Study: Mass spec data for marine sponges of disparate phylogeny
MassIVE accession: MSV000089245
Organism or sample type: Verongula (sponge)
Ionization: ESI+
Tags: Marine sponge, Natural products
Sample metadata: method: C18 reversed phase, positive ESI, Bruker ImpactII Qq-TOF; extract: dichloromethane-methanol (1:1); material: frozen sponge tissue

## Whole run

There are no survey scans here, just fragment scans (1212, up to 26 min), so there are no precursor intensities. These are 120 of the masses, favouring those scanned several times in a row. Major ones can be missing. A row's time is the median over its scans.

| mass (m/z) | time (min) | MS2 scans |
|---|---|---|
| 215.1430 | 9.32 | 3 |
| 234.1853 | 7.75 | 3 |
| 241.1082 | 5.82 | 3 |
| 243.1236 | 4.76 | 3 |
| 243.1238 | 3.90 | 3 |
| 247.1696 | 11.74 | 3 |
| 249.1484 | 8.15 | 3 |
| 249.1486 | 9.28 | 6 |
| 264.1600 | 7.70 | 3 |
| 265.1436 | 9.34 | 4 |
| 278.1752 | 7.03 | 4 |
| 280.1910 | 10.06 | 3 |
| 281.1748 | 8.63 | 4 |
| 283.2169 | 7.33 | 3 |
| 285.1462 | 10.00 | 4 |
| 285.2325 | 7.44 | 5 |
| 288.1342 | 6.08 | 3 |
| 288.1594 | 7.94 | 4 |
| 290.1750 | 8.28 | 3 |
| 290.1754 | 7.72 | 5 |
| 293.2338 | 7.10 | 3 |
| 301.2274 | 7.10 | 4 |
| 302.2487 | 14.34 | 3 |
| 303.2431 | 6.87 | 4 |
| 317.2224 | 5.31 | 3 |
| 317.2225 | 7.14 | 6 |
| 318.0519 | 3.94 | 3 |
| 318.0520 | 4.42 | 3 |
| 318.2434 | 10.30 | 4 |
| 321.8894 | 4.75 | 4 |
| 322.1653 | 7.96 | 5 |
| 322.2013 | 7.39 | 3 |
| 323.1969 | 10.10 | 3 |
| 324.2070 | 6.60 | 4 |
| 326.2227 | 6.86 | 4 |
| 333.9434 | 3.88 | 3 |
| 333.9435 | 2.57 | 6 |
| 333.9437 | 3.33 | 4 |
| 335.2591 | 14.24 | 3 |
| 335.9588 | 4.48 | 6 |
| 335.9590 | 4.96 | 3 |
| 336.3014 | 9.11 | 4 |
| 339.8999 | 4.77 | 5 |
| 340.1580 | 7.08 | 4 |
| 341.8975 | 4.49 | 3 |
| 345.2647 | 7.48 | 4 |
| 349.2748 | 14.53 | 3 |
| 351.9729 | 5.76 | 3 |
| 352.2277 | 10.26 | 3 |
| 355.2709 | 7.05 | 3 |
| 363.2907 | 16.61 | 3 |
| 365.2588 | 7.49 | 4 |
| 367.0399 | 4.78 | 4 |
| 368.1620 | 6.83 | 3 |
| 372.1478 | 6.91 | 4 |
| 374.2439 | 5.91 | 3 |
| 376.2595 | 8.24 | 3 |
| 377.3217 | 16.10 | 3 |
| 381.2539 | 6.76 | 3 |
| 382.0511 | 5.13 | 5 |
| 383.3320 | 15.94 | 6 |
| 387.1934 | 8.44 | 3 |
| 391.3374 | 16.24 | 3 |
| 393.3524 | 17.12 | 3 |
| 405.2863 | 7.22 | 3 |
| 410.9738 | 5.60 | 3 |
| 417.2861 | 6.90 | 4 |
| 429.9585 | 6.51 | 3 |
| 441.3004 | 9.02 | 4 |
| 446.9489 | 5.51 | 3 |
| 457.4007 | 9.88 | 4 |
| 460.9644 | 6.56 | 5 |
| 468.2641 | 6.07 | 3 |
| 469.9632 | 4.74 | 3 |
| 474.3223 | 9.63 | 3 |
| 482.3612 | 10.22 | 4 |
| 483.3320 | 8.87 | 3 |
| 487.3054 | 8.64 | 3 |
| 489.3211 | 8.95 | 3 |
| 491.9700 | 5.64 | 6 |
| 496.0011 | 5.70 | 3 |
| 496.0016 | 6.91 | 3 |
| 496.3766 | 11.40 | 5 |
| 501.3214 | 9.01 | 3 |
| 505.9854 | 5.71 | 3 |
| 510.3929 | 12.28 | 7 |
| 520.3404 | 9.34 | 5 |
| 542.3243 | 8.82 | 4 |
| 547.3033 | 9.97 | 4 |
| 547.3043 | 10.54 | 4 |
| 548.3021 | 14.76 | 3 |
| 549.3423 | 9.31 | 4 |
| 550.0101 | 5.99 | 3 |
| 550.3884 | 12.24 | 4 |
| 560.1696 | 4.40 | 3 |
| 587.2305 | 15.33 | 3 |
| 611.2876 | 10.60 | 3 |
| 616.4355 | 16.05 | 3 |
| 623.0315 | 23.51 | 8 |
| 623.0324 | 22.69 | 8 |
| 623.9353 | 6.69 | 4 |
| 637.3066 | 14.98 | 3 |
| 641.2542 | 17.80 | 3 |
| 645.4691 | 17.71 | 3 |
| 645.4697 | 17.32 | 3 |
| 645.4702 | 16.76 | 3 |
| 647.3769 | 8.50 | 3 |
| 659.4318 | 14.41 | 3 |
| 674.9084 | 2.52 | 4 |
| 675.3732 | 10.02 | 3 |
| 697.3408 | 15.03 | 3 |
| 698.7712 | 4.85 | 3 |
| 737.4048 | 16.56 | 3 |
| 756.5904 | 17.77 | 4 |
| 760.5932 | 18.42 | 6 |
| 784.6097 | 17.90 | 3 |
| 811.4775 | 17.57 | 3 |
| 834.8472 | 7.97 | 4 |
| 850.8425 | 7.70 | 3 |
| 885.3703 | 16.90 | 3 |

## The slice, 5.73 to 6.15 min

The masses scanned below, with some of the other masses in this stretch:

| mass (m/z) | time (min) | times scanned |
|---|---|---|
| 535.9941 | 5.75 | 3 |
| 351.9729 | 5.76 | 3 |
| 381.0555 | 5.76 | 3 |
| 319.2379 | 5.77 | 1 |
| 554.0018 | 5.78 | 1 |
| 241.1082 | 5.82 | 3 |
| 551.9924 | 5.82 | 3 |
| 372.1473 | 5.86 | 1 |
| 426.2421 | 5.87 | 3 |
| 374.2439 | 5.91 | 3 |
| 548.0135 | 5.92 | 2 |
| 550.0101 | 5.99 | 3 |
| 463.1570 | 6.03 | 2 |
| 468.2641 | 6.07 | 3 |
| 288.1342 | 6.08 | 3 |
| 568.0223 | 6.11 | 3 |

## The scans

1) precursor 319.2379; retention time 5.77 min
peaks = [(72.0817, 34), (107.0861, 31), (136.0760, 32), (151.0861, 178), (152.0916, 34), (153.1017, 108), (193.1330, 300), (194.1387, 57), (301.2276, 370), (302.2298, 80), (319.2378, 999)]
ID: Composition C19H31N2O2+; not identified further.
Peak formulas, by exact mass:
- 319.2378 C19H31N2O2+ (precursor)
- 301.2276 C19H29N2O+ loss of H2O
- 193.1330 C11H17N2O+
- 153.1017 C8H13N2O+
- 151.0861 C8H11N2O+
- 136.0760 C8H10NO+
- 107.0861 C8H11+
- 72.0817 C4H10N+

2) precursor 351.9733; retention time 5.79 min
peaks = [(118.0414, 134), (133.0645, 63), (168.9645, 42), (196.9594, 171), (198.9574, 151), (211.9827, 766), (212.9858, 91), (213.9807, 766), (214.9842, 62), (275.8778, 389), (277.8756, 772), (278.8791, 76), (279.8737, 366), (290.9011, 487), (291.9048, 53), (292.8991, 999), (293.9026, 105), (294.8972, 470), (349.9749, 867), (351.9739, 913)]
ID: Likely inorganic or metal-containing ion.

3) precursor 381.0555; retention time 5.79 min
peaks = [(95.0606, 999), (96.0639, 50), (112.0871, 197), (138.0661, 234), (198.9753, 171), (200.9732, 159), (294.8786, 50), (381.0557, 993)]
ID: Likely COc1ccc(CC(=NO)C(=O)NCCc2c[nH]cn2)cc1Br (C15H17BrN4O3, [M+H]+).
Peak formulas, by exact mass:
- 381.0557 C15H18BrN4O3+ (precursor)
- 198.9753 C8H8BrO+
- 138.0661 C6H8N3O+
- 112.0871 C5H10N3+
- 95.0606 C5H7N2+
Possible structures for C15H17BrN4O3 [M+H]+ (probability):
- COc1ccc(CC(=NO)C(=O)NCCc2c[nH]cn2)cc1Br, p=76%
- something else, p=24%

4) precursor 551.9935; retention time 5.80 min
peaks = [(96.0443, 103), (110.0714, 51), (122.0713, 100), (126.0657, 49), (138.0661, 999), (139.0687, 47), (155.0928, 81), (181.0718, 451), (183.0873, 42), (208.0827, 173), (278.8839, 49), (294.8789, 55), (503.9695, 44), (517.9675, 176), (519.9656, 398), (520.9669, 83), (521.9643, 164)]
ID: Precursor loses CH4O to 519.9656. Fragments with one fitting formula: 155.0928 C6H11N4O+, 138.0661 C6H8N3O+, 122.0713 C6H8N3+, 110.0714 C5H8N3+.

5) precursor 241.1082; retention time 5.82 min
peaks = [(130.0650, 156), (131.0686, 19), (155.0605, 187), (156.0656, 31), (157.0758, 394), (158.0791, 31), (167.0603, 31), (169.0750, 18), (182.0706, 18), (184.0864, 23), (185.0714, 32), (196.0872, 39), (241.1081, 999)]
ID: C13H13N4O+; most likely C13H12N4O as [M+H]+. No structure assigned.
Peak formulas, by exact mass:
- 241.1081 C13H13N4O+ (precursor)
- 196.0872 C12H10N3+ loss of CH3NO
- 185.0714 C11H9N2O+ loss of C2H4N2
- 184.0864 C11H10N3+ loss of C2H3NO
- 167.0603 C11H7N2+ loss of C2H6N2O
- 157.0758 C10H9N2+ loss of C3H4N2O
- 155.0605 C10H7N2+ loss of C3H6N2O
- 130.0650 C9H8N+
Possible structures for C13H12N4O [M+H]+ (probability):
- CN1C(=N)NC(=Cc2c[nH]c3ccccc23)C1=O, p=25%
- CNc1nc(O)c(C=C2C=Nc3ccccc32)[nH]1, p=19%
- 5-isoquinolin-4-yl-2-methyliminoimidazolidin-4-one, CN=C1NC(=O)C(c2cncc3ccccc23)N1, p=7%
- CN1C(=N)NC(=O)C1=Cc1c[nH]c2ccccc12, p=5%
- something else, p=44%

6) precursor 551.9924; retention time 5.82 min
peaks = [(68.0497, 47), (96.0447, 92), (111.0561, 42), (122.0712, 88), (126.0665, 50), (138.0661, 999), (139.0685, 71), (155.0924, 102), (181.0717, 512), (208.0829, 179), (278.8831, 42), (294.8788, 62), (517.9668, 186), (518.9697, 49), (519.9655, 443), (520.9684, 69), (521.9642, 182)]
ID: Precursor loses CH4O to 519.9655. Fragments with one fitting formula: 155.0924 C6H11N4O+, 138.0661 C6H8N3O+, 122.0712 C6H8N3+, 96.0447 C5H6NO+.

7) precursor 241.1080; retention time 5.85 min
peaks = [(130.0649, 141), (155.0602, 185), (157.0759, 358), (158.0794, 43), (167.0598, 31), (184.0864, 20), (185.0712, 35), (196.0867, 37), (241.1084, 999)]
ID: C13H13N4O+; most likely C13H12N4O as [M+H]+. No structure assigned.
Peak formulas, by exact mass:
- 241.1084 C13H13N4O+ (precursor)
- 196.0867 C12H10N3+ loss of CH3NO
- 185.0712 C11H9N2O+ loss of C2H4N2
- 184.0864 C11H10N3+ loss of C2H3NO
- 167.0598 C11H7N2+ loss of C2H6N2O
- 157.0759 C10H9N2+ loss of C3H4N2O
- 155.0602 C10H7N2+ loss of C3H6N2O
- 130.0649 C9H8N+
Possible structures for C13H12N4O [M+H]+ (probability):
- CN1C(=N)NC(=Cc2c[nH]c3ccccc23)C1=O, p=25%
- CNc1nc(O)c(C=C2C=Nc3ccccc32)[nH]1, p=19%
- 5-isoquinolin-4-yl-2-methyliminoimidazolidin-4-one, CN=C1NC(=O)C(c2cncc3ccccc23)N1, p=7%
- CN1C(=N)NC(=O)C1=Cc1c[nH]c2ccccc12, p=5%
- something else, p=44%

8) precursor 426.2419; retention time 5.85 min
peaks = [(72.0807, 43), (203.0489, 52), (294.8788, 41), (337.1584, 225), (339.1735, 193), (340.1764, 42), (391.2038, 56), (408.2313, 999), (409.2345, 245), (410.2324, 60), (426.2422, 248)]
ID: Precursor loses H2O to 408.2313. Tentative formulas, best first: C22H37NO5P+ 0.82; C23H37ClNO4+ 0.10. The first would be C22H36NO5P as [M+H]+. If C22H37NO5P+: assigned product ions: 408.2313 C22H35NO4P+, 391.2038 C22H32O4P+, 339.1735 C18H28O4P+, 337.1584 C18H26O4P+, 72.0807 C4H10N+.

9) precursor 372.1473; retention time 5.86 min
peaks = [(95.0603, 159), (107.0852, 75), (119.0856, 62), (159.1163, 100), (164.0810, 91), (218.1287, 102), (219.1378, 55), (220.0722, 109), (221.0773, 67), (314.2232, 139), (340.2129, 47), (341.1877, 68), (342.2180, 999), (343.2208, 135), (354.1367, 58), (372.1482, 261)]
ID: Fragments with one fitting formula: 119.0856 C9H11+, 107.0852 C8H11+, 95.0603 C5H7N2+.

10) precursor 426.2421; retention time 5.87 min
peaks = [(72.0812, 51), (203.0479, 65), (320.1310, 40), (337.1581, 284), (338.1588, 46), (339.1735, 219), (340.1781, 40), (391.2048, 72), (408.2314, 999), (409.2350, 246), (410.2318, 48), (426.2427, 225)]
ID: Precursor loses H2O to 408.2314. Fragments with one fitting formula: 72.0812 C4H10N+. Tentative formulas, best first: C21H36N3O4S+ 0.28.

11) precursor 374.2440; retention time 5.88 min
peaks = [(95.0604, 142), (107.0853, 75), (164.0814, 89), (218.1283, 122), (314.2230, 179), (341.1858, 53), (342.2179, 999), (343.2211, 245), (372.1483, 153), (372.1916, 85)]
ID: Precursor loses CH4O to 342.2179, C2H4O2 to 314.2230. Fragments with one fitting formula: 107.0853 C8H11+, 95.0604 C5H7N2+. Tentative formulas, best first: C21H32N3O3+ 0.30.

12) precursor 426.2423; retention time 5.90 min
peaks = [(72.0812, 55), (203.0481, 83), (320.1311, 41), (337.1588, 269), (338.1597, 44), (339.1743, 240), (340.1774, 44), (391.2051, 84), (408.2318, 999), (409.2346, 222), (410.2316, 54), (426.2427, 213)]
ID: Precursor loses H2O to 408.2318. Fragments with one fitting formula: 72.0812 C4H10N+. Tentative formulas, best first: C21H36N3O4S+ 0.38.

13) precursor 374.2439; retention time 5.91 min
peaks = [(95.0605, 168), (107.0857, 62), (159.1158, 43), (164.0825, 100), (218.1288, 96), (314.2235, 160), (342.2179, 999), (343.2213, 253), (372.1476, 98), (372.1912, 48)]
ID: Precursor loses CH4O to 342.2179, C2H4O2 to 314.2235. Fragments with one fitting formula: 107.0857 C8H11+, 95.0605 C5H7N2+. Tentative formulas, best first: C21H32N3O3+ 0.41.

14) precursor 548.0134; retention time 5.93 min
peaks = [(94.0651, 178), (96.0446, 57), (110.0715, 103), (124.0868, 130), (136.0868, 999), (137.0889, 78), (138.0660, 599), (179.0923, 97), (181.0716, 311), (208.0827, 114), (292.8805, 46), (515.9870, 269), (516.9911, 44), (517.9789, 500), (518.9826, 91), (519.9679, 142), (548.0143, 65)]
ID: C18H24Br2N5O5+; most likely C18H23Br2N5O5 as [M+H]+. No structure assigned.
Peak formulas, by exact mass:
- 548.0143 C18H24Br2N5O5+ (precursor)
- 517.9789 C17H20Br2N4O5+•
- 515.9870 C17H20Br2N5O4+ loss of CH4O
- 208.0827 C8H10N5O2+
- 181.0716 C7H9N4O2+
- 138.0660 C6H8N3O+
- 136.0868 C7H10N3+
- 124.0868 C6H10N3+
- 110.0715 C5H8N3+
- 96.0446 C5H6NO+
- 94.0651 C6H8N+

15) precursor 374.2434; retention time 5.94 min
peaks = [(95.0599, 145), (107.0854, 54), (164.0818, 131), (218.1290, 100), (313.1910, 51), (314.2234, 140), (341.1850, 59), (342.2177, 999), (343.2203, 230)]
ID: Precursor loses CH4O to 342.2177, C2H4O2 to 314.2234. Fragments with one fitting formula: 107.0854 C8H11+, 95.0599 C5H7N2+. Tentative formulas, best first: C21H32N3O3+ 0.19.

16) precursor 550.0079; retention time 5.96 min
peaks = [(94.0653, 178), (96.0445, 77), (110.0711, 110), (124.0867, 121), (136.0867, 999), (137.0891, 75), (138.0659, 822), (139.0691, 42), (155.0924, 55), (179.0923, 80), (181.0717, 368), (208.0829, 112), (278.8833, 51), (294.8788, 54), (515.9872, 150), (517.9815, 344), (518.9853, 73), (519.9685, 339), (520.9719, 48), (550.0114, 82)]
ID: Precursor loses CH4O to 517.9815. Fragments with one fitting formula: 155.0924 C6H11N4O+, 138.0659 C6H8N3O+, 136.0867 C7H10N3+, 124.0867 C6H10N3+, 110.0711 C5H8N3+, 94.0653 C6H8N+.

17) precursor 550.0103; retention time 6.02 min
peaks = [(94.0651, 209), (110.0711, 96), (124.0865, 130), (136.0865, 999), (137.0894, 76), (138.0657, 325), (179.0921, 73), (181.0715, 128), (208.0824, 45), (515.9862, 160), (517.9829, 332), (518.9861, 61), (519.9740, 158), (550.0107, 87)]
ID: Precursor loses CH4O to 517.9829. Fragments with one fitting formula: 138.0657 C6H8N3O+, 136.0865 C7H10N3+, 124.0865 C6H10N3+, 110.0711 C5H8N3+, 94.0651 C6H8N+.

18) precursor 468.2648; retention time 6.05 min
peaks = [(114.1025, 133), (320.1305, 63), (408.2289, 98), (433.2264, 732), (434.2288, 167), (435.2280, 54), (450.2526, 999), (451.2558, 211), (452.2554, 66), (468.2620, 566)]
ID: Precursor loses H2O + NH3 to 433.2264. Fragments with one fitting formula: 114.1025 C5H12N3+.

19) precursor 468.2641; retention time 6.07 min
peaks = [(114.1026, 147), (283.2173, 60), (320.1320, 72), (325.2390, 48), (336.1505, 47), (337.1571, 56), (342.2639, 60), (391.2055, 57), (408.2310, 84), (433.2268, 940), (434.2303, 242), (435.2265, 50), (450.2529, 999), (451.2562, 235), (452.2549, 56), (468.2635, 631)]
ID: Best ion formula, uncertain: C28H35N3NaO2+. This ion alone may not settle the call.
Peak formulas, by exact mass:
- 468.2635 C28H35N3NaO2+ (precursor)
- 450.2529 C28H33N3NaO+ loss of H2O
- 408.2310 C27H31NNaO+ loss of CH4N2O
- 391.2055 C27H28NaO+ loss of CH7N3O
- 337.1571 C23H22NaO+
- 283.2173 C19H27N2+
- 114.1026 C5H12N3+

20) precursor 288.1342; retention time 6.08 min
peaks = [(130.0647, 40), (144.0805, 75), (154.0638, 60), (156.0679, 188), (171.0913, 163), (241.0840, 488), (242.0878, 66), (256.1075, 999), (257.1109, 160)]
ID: Precursor loses CH4O to 256.1075. Tentative formulas, best first: C15H18N3O3+ 0.77. The first would be C15H17N3O3 as [M+H]+. If C15H18N3O3+: fragments: 256.1075 C14H14N3O2+, 171.0913 C11H11N2+, 144.0805 C10H10N+, 130.0647 C9H8N+.

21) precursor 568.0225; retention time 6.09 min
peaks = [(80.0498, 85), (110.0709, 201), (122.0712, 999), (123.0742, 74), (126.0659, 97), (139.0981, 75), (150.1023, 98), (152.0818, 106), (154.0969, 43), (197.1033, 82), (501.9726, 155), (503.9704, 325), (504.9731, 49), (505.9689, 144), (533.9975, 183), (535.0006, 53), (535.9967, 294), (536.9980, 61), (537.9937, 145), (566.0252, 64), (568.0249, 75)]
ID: Precursor loses CH4O to 535.9967. Fragments with one fitting formula: 152.0818 C7H10N3O+, 150.1023 C8H12N3+, 139.0981 C6H11N4+, 126.0659 C5H8N3O+, 122.0712 C6H8N3+, 110.0709 C5H8N3+, 80.0498 C5H6N+. Often a marker: 110.0709 (histidine immonium); isomers are possible.

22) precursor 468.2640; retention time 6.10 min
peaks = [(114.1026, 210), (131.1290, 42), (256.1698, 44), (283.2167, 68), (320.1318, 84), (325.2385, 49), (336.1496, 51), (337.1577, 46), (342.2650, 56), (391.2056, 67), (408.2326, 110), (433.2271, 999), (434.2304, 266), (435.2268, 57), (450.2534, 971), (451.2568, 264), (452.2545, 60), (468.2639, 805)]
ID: Precursor loses H2O to 450.2534, H2O + NH3 to 433.2271. Fragments with one fitting formula: 114.1026 C5H12N3+. Tentative formulas, best first: C30H34N3O2+ 0.22; C22H38N5O4S+ 0.14.

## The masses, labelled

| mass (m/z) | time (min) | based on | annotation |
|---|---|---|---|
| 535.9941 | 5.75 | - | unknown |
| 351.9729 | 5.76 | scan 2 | probably an inorganic or metal-containing ion |
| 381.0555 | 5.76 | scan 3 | likely COc1ccc(CC(=NO)C(=O)NCCc2c[nH]cn2)cc1Br, C15H17BrN4O3 [M+H]+ |
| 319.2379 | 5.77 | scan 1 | C19H31N2O2+ |
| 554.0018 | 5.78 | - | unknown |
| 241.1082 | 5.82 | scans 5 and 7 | probably C13H12N4O [M+H]+ |
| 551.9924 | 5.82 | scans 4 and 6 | unknown |
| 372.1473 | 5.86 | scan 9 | unknown |
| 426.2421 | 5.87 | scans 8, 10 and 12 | unknown |
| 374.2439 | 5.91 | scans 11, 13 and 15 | unknown |
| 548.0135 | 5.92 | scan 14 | probably C18H23Br2N5O5 [M+H]+ |
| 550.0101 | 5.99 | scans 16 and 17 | unknown |
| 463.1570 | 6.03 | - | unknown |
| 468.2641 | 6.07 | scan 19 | tentatively C28H35N3NaO2+ |
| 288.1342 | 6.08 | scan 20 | unknown |
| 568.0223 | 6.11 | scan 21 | unknown |